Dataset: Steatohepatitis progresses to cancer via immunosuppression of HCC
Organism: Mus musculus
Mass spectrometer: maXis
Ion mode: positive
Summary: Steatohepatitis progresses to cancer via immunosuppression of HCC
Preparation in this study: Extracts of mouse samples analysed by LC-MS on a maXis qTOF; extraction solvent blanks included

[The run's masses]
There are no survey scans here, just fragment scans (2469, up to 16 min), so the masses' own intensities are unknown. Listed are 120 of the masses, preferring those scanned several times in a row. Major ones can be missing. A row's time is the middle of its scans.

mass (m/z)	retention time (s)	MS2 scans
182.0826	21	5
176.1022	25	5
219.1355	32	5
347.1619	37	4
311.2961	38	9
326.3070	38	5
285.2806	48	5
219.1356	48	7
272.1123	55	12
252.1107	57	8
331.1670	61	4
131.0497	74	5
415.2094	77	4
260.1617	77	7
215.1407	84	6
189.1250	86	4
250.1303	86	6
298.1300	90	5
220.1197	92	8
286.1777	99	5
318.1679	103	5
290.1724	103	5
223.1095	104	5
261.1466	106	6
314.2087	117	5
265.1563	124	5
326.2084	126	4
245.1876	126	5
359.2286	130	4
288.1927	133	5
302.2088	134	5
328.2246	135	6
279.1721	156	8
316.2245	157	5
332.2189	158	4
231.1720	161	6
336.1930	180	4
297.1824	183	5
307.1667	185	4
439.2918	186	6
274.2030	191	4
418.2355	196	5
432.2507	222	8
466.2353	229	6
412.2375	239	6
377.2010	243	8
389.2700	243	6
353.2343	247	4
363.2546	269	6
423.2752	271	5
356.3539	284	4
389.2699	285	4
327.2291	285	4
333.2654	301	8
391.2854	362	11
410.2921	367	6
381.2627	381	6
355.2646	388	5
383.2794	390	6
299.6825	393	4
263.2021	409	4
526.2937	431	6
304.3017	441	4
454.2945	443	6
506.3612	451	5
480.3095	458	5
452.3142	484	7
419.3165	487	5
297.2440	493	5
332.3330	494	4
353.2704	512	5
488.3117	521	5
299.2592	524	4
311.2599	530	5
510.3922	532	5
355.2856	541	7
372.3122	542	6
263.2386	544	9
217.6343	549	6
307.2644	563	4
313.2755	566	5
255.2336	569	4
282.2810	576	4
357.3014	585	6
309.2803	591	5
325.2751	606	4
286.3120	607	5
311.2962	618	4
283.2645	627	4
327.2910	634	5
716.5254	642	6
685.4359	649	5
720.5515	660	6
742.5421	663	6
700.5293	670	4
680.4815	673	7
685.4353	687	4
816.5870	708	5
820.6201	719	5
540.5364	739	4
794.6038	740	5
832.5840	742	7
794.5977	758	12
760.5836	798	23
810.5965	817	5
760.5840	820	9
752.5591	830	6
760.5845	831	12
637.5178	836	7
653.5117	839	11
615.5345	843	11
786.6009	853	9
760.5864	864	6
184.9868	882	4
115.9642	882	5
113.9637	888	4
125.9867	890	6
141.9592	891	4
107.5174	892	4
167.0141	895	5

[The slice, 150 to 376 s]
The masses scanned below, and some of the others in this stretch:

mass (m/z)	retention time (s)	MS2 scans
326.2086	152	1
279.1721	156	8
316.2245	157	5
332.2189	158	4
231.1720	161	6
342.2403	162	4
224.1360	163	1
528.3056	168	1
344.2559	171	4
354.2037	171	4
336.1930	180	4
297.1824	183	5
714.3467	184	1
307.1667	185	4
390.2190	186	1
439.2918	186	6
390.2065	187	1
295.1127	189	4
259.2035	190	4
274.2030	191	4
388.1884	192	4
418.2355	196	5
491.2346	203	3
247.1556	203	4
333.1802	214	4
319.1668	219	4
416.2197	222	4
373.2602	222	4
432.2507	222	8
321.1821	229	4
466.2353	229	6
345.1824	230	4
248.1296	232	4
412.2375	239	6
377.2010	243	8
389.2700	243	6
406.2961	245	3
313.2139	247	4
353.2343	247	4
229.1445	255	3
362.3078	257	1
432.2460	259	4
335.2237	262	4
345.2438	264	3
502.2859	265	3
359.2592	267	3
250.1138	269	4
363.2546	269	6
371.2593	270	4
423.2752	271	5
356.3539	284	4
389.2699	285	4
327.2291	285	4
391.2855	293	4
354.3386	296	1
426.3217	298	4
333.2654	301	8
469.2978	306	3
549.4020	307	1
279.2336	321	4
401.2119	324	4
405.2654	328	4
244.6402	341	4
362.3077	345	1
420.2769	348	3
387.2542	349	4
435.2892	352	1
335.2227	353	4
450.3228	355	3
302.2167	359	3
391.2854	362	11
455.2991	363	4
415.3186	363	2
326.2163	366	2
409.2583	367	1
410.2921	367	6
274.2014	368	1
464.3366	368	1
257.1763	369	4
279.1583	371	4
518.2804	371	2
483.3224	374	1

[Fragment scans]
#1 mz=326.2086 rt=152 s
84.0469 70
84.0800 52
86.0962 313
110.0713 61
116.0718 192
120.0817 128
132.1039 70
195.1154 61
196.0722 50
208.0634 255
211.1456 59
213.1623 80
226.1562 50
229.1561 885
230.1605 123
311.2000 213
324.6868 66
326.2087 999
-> C16H28N3O4+; most likely C16H27N3O4 as [M+H]+. No structure assigned. (p = 0.95).
Structure candidates for C16H27N3O4 [M+H]+, most likely first: 16% Pro-Pro-Ile, CCC(C)C(NC(=O)C1CCCN1C(=O)C1CCCN1)C(=O)O; 3% Pro-Pro-Leu, CC(C)CC(NC(=O)C1CCCN1C(=O)C1CCCN1)C(=O)O; 81% not listed
Peaks: 84.0800: C5H10N+; 86.0962: C5H12N+; 110.0713: C5H8N3+; 116.0718: C5H10NO2+; 120.0817: C8H10N+; 195.1154: C15H15+; 196.0722: C8H10N3O3+; 211.1456: C11H19N2O2+; 213.1623: C11H21N2O2+; 226.1562: C11H20N3O2+; 229.1561: C11H21N2O3+; 326.2087: C16H28N3O4+ (precursor)

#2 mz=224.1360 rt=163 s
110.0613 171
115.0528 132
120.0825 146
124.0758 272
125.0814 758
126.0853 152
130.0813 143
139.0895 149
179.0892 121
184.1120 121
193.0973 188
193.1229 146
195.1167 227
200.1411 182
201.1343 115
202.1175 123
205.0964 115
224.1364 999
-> No confident formula. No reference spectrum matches.

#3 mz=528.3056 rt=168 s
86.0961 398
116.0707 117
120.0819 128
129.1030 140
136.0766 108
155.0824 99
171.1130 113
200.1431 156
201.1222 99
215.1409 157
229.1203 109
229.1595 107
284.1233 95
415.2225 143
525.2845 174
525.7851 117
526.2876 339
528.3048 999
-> Small ions: 120.0819 C8H10N+, 116.0707 C5H10NO2+, 86.0961 C5H12N+. Commonly read as 120.0819 (phenylalanine immonium), 86.0961 (leucine or isoleucine immonium), though other structures fit. No confident formula. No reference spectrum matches.

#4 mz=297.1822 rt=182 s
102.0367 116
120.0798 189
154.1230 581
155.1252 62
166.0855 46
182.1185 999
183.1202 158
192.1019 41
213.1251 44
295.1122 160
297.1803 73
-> C15H25N2O4+; most likely C15H24N2O4 as [M+H]+. No structure assigned. (p = 0.96).
Peaks: 120.0798: C8H10N+; 154.1230: C9H16NO+; 166.0855: C9H12NO2+; 182.1185: C10H16NO2+; 192.1019: C11H14NO2+; 213.1251: C10H17N2O3+; 297.1803: C15H25N2O4+ (precursor)

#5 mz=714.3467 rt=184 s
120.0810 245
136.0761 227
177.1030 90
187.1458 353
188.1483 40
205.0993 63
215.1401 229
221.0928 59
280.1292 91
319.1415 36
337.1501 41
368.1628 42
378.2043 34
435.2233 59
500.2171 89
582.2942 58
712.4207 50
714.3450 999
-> C34H48N7O10+; most likely C34H47N7O10 as [M+H]+. No structure assigned. (p = 0.95).
Peaks: 120.0810: C8H10N+; 136.0761: C8H10NO+; 177.1030: C10H13N2O+; 187.1458: C9H19N2O2+; 205.0993: C11H13N2O2+; 215.1401: C10H19N2O3+; 221.0928: C11H13N2O3+; 500.2171: C24H30N5O7+; 714.3450: C34H48N7O10+ (precursor)

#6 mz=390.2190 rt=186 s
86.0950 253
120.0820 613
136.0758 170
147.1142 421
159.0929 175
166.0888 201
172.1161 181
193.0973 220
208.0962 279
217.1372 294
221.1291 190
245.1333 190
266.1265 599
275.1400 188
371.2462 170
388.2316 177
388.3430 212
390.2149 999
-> Small ions: 86.0950 C5H12N+. Commonly read as 86.0950 (leucine or isoleucine immonium), though other structures fit. No confident formula. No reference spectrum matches.

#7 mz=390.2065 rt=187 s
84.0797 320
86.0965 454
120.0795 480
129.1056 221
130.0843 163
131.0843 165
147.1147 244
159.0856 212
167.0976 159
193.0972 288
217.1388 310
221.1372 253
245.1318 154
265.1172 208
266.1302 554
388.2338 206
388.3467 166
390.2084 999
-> Small ions: 86.0965 C5H12N+, 84.0797 C5H10N+. Commonly read as 86.0965 (leucine or isoleucine immonium), 84.0797 (lysine or pipecolate immonium), though other structures fit. No confident formula. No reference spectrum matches.

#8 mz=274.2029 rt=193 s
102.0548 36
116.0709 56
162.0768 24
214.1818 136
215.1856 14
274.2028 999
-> C14H28NO4+; most likely C14H27NO4 as [M+H]+. No structure assigned. (p = 0.99).
Structure candidates for C14H27NO4 [M+H]+, most likely first: 36% 3-[2-carboxyethyl(octyl)amino]propanoic acid, CCCCCCCCN(CCC(=O)O)CCC(=O)O; 18% 3-[2-carboxyethyl(2-ethylhexyl)amino]propanoic acid, CCCCC(CC)CN(CCC(=O)O)CCC(=O)O; 46% not listed
Peaks: 102.0548: C4H8NO2+; 116.0709: C5H10NO2+; 162.0768: C6H12NO4+; 214.1818: C12H24NO2+; 274.2028: C14H28NO4+ (precursor)

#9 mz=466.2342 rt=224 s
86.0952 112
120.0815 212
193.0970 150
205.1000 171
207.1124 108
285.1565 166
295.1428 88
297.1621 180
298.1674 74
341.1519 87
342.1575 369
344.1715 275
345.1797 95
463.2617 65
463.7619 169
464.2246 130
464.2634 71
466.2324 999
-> Small ions: 120.0815 C8H10N+, 86.0952 C5H12N+. Commonly read as 120.0815 (phenylalanine immonium), 86.0952 (leucine or isoleucine immonium), though other structures fit. Formula candidates: C26H32N3O5+ 0.19. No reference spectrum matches.

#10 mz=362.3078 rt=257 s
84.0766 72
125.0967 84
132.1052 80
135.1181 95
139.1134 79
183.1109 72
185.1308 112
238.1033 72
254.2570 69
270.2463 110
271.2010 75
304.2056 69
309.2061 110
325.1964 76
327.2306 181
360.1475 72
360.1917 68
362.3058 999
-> Ion formula probably C23H40NO2+. A better scan would help confirm this.

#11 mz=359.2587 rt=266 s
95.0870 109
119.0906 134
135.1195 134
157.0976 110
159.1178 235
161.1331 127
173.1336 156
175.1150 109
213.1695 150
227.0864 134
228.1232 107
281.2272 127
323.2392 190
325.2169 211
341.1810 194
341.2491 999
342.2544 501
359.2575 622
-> The ion is C23H35O3+. (p = 0.99).
Structure candidates for C23H38O5 [M+H-2H2O]+, most likely first: 21% Norcholic acid, CC(CC(=O)O)C1CCC2C3C(O)CC4CC(O)CCC4(C)C3CC(O)C12C; 79% not listed
Peaks: 95.0870: C7H11+; 159.1178: C12H15+; 161.1331: C12H17+; 173.1336: C13H17+; 281.2272: C21H29+; 323.2392: C23H31O+; 325.2169: C22H29O2+; 341.2491: C23H33O2+; 359.2575: C23H35O3+ (precursor)

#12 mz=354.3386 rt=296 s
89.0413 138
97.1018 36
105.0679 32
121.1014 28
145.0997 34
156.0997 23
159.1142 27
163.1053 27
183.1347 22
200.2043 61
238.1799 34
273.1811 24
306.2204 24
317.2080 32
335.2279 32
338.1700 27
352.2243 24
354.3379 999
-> Ion formula probably C22H44NO2+. A better scan would help confirm this.

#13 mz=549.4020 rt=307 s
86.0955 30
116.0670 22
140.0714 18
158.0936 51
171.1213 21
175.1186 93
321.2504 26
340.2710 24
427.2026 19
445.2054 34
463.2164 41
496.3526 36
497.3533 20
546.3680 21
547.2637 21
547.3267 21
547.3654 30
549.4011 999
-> Small ions: 86.0955 C5H12N+. Commonly read as 86.0955 (leucine or isoleucine immonium), though other structures fit. No confident formula. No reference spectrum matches.

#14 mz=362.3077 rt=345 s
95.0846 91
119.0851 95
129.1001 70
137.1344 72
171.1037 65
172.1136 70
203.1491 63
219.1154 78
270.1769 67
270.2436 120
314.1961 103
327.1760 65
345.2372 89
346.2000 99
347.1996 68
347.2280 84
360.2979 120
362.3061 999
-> Ion formula probably C23H40NO2+. A better scan would help confirm this.

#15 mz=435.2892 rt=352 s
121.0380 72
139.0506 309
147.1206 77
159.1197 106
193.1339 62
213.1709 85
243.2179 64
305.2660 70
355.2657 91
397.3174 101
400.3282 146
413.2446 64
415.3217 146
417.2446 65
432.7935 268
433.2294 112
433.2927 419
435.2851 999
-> Ion formula probably C27H40NaO3+. This ion alone may not settle the call.

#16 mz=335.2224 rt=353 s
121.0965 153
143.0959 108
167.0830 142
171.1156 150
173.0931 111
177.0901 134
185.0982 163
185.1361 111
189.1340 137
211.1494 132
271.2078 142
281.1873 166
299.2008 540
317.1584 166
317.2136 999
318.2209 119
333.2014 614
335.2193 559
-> C20H31O4+; most likely C20H30O4 as [M+H]+. No structure assigned.

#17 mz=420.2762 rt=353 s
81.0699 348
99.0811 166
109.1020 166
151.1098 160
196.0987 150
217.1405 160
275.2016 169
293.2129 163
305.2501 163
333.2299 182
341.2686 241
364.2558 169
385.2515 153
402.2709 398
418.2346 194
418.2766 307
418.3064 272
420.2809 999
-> C21H42NO5S+; most likely C21H41NO5S as [M+H]+. No structure assigned. A better scan would help confirm this. (p = 0.86).
Peaks: 81.0699: C6H9+; 99.0811: C6H11O+; 109.1020: C8H13+; 275.2016: C18H27O2+; 341.2686: C20H37O4+; 364.2558: C18H38NO4S+; 402.2709: C21H40NO4S+; 420.2809: C21H42NO5S+ (precursor)

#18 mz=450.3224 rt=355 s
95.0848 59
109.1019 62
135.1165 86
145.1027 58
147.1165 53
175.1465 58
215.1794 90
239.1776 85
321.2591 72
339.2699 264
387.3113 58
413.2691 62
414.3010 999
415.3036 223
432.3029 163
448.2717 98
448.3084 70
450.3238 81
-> Likely glycodeoxycholic acid, CC(CCC(=O)NCC(=O)O)C1CCC2C3CCC4CC(O)CCC4(C)C3CC(O)C12C or a close isomer (C26H43NO5, [M+H]+). (p = 0.73). Class: Steroids and steroid derivatives.
Structure candidates for C26H43NO5 [M+H]+, most likely first: 36% glycodeoxycholic acid, CC(CCC(=O)NCC(=O)O)C1CCC2C3CCC4CC(O)CCC4(C)C3CC(O)C12C; 3% Glycohyodeoxycholic acid, CC(CCC(=O)NCC(=O)O)C1CCC2C3CC(O)C4CC(O)CCC4(C)C3CCC12C; 61% not listed
Peaks: 95.0848: C7H11+; 109.1019: C8H13+; 135.1165: C10H15+; 145.1027: C11H13+; 147.1165: C11H15+; 215.1794: C16H23+; 239.1776: C18H23+; 321.2591: C24H33+; 339.2699: C24H35O+; 414.3010: C26H40NO3+; 450.3238: C26H44NO5+ (precursor)

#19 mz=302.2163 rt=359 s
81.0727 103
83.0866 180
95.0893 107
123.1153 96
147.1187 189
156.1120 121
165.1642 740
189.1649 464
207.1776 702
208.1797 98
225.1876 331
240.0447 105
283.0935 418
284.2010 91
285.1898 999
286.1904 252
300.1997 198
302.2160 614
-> Ion formula probably C16H32NO2S+. A better scan would help confirm this. (p = 0.77).
Peaks: 83.0866: C6H11+; 147.1187: C11H15+; 165.1642: C12H21+; 189.1649: C14H21+; 225.1876: C14H25O2+; 285.1898: C16H29O2S+; 302.2160: C16H32NO2S+ (precursor)

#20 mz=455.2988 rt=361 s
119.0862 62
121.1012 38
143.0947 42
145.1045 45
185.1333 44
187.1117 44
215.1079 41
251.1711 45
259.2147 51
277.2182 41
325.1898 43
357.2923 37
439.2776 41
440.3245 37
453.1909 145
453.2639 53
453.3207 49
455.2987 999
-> Small ions: 119.0862 C9H11+. No confident formula. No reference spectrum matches.

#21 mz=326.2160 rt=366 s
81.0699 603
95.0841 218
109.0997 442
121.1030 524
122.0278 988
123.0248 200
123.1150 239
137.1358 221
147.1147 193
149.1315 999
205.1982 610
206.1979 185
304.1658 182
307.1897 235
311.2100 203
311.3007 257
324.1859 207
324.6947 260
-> The ion is C18H32NO2S+.

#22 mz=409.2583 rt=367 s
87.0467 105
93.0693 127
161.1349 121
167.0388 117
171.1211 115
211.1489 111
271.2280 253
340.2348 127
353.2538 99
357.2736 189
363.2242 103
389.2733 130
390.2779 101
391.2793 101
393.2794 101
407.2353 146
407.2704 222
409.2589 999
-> Ion formula probably C23H37O6+. This ion alone may not settle the call. Much of the strong signal is not assigned to this ion.

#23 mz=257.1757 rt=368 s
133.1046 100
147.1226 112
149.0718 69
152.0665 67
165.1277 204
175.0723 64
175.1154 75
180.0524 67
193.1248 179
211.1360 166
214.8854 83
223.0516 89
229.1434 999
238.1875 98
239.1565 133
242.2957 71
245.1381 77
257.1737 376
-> Ion formula probably C14H25O4+. A better scan would help confirm this. (p = 0.78).
Structure candidates for C14H24O4 [M+H]+, most likely first: 15% ethyl 5-heptyl-2-oxooxolane-3-carboxylate, CCCCCCCC1CC(C(=O)OCC)C(=O)O1; 6% dimethyl (E)-dodec-2-enedioate, COC(=O)C=CCCCCCCCCC(=O)OC; 5% CCOC(=O)C1C(C)(CC(C)C)OC(=O)C1(C)C; 74% not listed
Peaks: 165.1277: C11H17O+; 229.1434: C12H21O4+; 257.1737: C14H25O4+ (precursor)

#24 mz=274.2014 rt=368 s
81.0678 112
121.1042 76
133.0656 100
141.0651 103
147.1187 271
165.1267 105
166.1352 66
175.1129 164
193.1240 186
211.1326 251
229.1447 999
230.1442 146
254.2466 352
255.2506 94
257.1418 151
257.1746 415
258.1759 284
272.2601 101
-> Ion formula probably C14H28NO4+. (p = 0.55).
Peaks: 133.0656: C9H9O+; 147.1187: C11H15+; 165.1267: C11H17O+; 175.1129: C12H15O+; 193.1240: C12H17O2+; 211.1326: C12H19O3+; 229.1447: C12H21O4+; 257.1746: C14H25O4+

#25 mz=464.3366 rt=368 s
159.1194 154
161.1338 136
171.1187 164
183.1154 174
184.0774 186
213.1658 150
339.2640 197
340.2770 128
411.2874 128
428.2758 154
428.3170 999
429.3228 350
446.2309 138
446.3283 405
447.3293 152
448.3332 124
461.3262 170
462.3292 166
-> The ion is C27H46NO5+. (p = 0.94).
Structure candidates for C27H45NO5 [M+H]+, most likely first: 4% CC(CCC(=O)NCC(=O)O)C1CCCC2C3CCC4CC(O)CCC4(C)C3CC(O)C12C; 4% CC(CCC(=O)N(C)CC(=O)O)C1CCC2C3CC(O)C4CC(O)CCC4(C)C3CCC12C (in silico); 3% CC(CCC(=O)NCCC(=O)O)C1CCC2C3CC(O)C4CC(O)CCC4(C)C3CCC12C (in silico); 89% not listed
Peaks: 161.1338: C12H17+; 171.1187: C13H15+; 183.1154: C14H15+; 184.0774: C12H10NO+; 213.1658: C16H21+; 411.2874: C27H39O3+; 428.3170: C27H42NO3+; 446.3283: C27H44NO4+

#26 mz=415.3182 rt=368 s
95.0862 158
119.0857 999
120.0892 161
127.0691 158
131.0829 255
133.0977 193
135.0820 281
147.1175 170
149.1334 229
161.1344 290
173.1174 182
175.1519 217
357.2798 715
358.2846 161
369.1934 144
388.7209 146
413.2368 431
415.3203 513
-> Ion formula probably C27H43O3+. A better scan would help confirm this. (p = 0.89).
Peaks: 95.0862: C7H11+; 119.0857: C9H11+; 135.0820: C9H11O+; 147.1175: C11H15+; 149.1334: C11H17+; 161.1344: C12H17+; 173.1174: C9H17O3+; 357.2798: C24H37O2+; 415.3203: C27H43O3+ (precursor)

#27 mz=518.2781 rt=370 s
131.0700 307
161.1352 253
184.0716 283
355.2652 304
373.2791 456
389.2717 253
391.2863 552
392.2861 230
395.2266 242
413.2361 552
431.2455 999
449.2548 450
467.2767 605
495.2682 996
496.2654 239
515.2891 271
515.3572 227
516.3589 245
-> No confident formula. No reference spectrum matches.

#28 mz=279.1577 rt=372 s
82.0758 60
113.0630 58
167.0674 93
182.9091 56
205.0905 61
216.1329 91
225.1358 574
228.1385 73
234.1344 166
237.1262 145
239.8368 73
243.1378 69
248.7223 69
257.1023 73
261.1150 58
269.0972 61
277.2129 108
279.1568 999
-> The ion is C14H24NaO4+. This ion alone may not settle the call.

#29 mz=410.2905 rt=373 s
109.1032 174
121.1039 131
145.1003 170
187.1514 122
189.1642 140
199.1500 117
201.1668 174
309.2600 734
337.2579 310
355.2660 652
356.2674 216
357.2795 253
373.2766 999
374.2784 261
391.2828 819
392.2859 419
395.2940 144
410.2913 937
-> Ion formula probably C23H40NO5+. A better scan would help confirm this. Much of the strong signal is not assigned to this ion.

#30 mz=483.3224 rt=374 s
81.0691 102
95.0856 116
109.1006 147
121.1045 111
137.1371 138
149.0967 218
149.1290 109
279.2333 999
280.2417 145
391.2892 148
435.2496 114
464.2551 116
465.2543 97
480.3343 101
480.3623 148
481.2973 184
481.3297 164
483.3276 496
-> Mass differences fit C8H13NO5 to 280.2417. No confident formula. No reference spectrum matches.

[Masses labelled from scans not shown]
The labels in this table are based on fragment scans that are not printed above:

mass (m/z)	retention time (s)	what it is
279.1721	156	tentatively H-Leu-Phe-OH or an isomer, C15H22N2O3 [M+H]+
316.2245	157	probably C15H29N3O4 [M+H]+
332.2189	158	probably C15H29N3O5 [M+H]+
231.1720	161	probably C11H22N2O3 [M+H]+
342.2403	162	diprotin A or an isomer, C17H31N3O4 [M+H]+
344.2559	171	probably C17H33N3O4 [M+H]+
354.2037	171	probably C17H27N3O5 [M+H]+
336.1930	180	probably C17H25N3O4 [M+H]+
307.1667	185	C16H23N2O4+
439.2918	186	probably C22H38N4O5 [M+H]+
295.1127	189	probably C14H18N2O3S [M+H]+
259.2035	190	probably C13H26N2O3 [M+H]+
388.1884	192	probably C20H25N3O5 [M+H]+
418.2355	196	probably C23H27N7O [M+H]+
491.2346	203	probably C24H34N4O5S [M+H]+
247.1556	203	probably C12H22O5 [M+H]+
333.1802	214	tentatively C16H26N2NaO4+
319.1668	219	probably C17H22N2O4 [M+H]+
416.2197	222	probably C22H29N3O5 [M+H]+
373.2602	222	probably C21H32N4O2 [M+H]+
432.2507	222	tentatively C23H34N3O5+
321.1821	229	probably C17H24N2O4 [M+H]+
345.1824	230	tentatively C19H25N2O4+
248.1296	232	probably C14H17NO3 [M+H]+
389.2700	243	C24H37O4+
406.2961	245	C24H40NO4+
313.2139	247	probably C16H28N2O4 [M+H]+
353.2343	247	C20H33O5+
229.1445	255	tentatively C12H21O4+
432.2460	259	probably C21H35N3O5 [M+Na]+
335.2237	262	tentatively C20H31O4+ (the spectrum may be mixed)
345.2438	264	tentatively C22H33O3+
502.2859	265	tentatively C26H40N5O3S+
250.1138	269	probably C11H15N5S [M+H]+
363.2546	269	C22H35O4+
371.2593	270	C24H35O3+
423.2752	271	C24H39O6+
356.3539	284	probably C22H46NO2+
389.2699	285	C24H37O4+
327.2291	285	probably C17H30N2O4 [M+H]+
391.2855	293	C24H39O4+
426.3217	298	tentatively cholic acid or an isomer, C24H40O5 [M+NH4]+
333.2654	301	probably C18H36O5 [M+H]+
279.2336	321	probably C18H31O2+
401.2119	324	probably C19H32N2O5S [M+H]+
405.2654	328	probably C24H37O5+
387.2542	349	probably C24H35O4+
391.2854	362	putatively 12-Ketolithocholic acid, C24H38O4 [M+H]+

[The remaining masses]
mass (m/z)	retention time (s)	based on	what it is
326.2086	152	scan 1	probably C16H27N3O4 [M+H]+
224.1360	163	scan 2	unassigned
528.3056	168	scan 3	unassigned
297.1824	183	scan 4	probably C15H24N2O4 [M+H]+
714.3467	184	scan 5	probably C34H47N7O10 [M+H]+
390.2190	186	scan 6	unassigned
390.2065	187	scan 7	unassigned
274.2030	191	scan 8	probably C14H27NO4 [M+H]+
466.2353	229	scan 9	unassigned
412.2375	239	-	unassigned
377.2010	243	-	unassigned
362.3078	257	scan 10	tentatively C23H40NO2+
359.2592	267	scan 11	C23H35O3+
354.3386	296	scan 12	tentatively C22H44NO2+
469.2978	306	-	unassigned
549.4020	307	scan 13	unassigned
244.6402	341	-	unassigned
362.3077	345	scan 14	tentatively C23H40NO2+
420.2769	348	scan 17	probably C21H41NO5S [M+H]+
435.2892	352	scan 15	tentatively C27H40NaO3+
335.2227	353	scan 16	probably C20H30O4 [M+H]+
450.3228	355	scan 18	likely glycodeoxycholic acid or an isomer, C26H43NO5 [M+H]+
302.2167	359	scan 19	tentatively C16H32NO2S+
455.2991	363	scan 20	unassigned
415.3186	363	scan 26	tentatively C27H43O3+
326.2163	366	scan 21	probably C18H32NO2S+
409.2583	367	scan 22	tentatively C23H37O6+ (the spectrum may be mixed)
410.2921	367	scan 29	tentatively C23H40NO5+ (the spectrum may be mixed)
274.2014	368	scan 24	tentatively C14H28NO4+
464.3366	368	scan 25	C27H46NO5+
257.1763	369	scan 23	tentatively C14H25O4+
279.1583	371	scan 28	probably C14H24NaO4+
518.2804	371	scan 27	unassigned
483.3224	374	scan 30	unassigned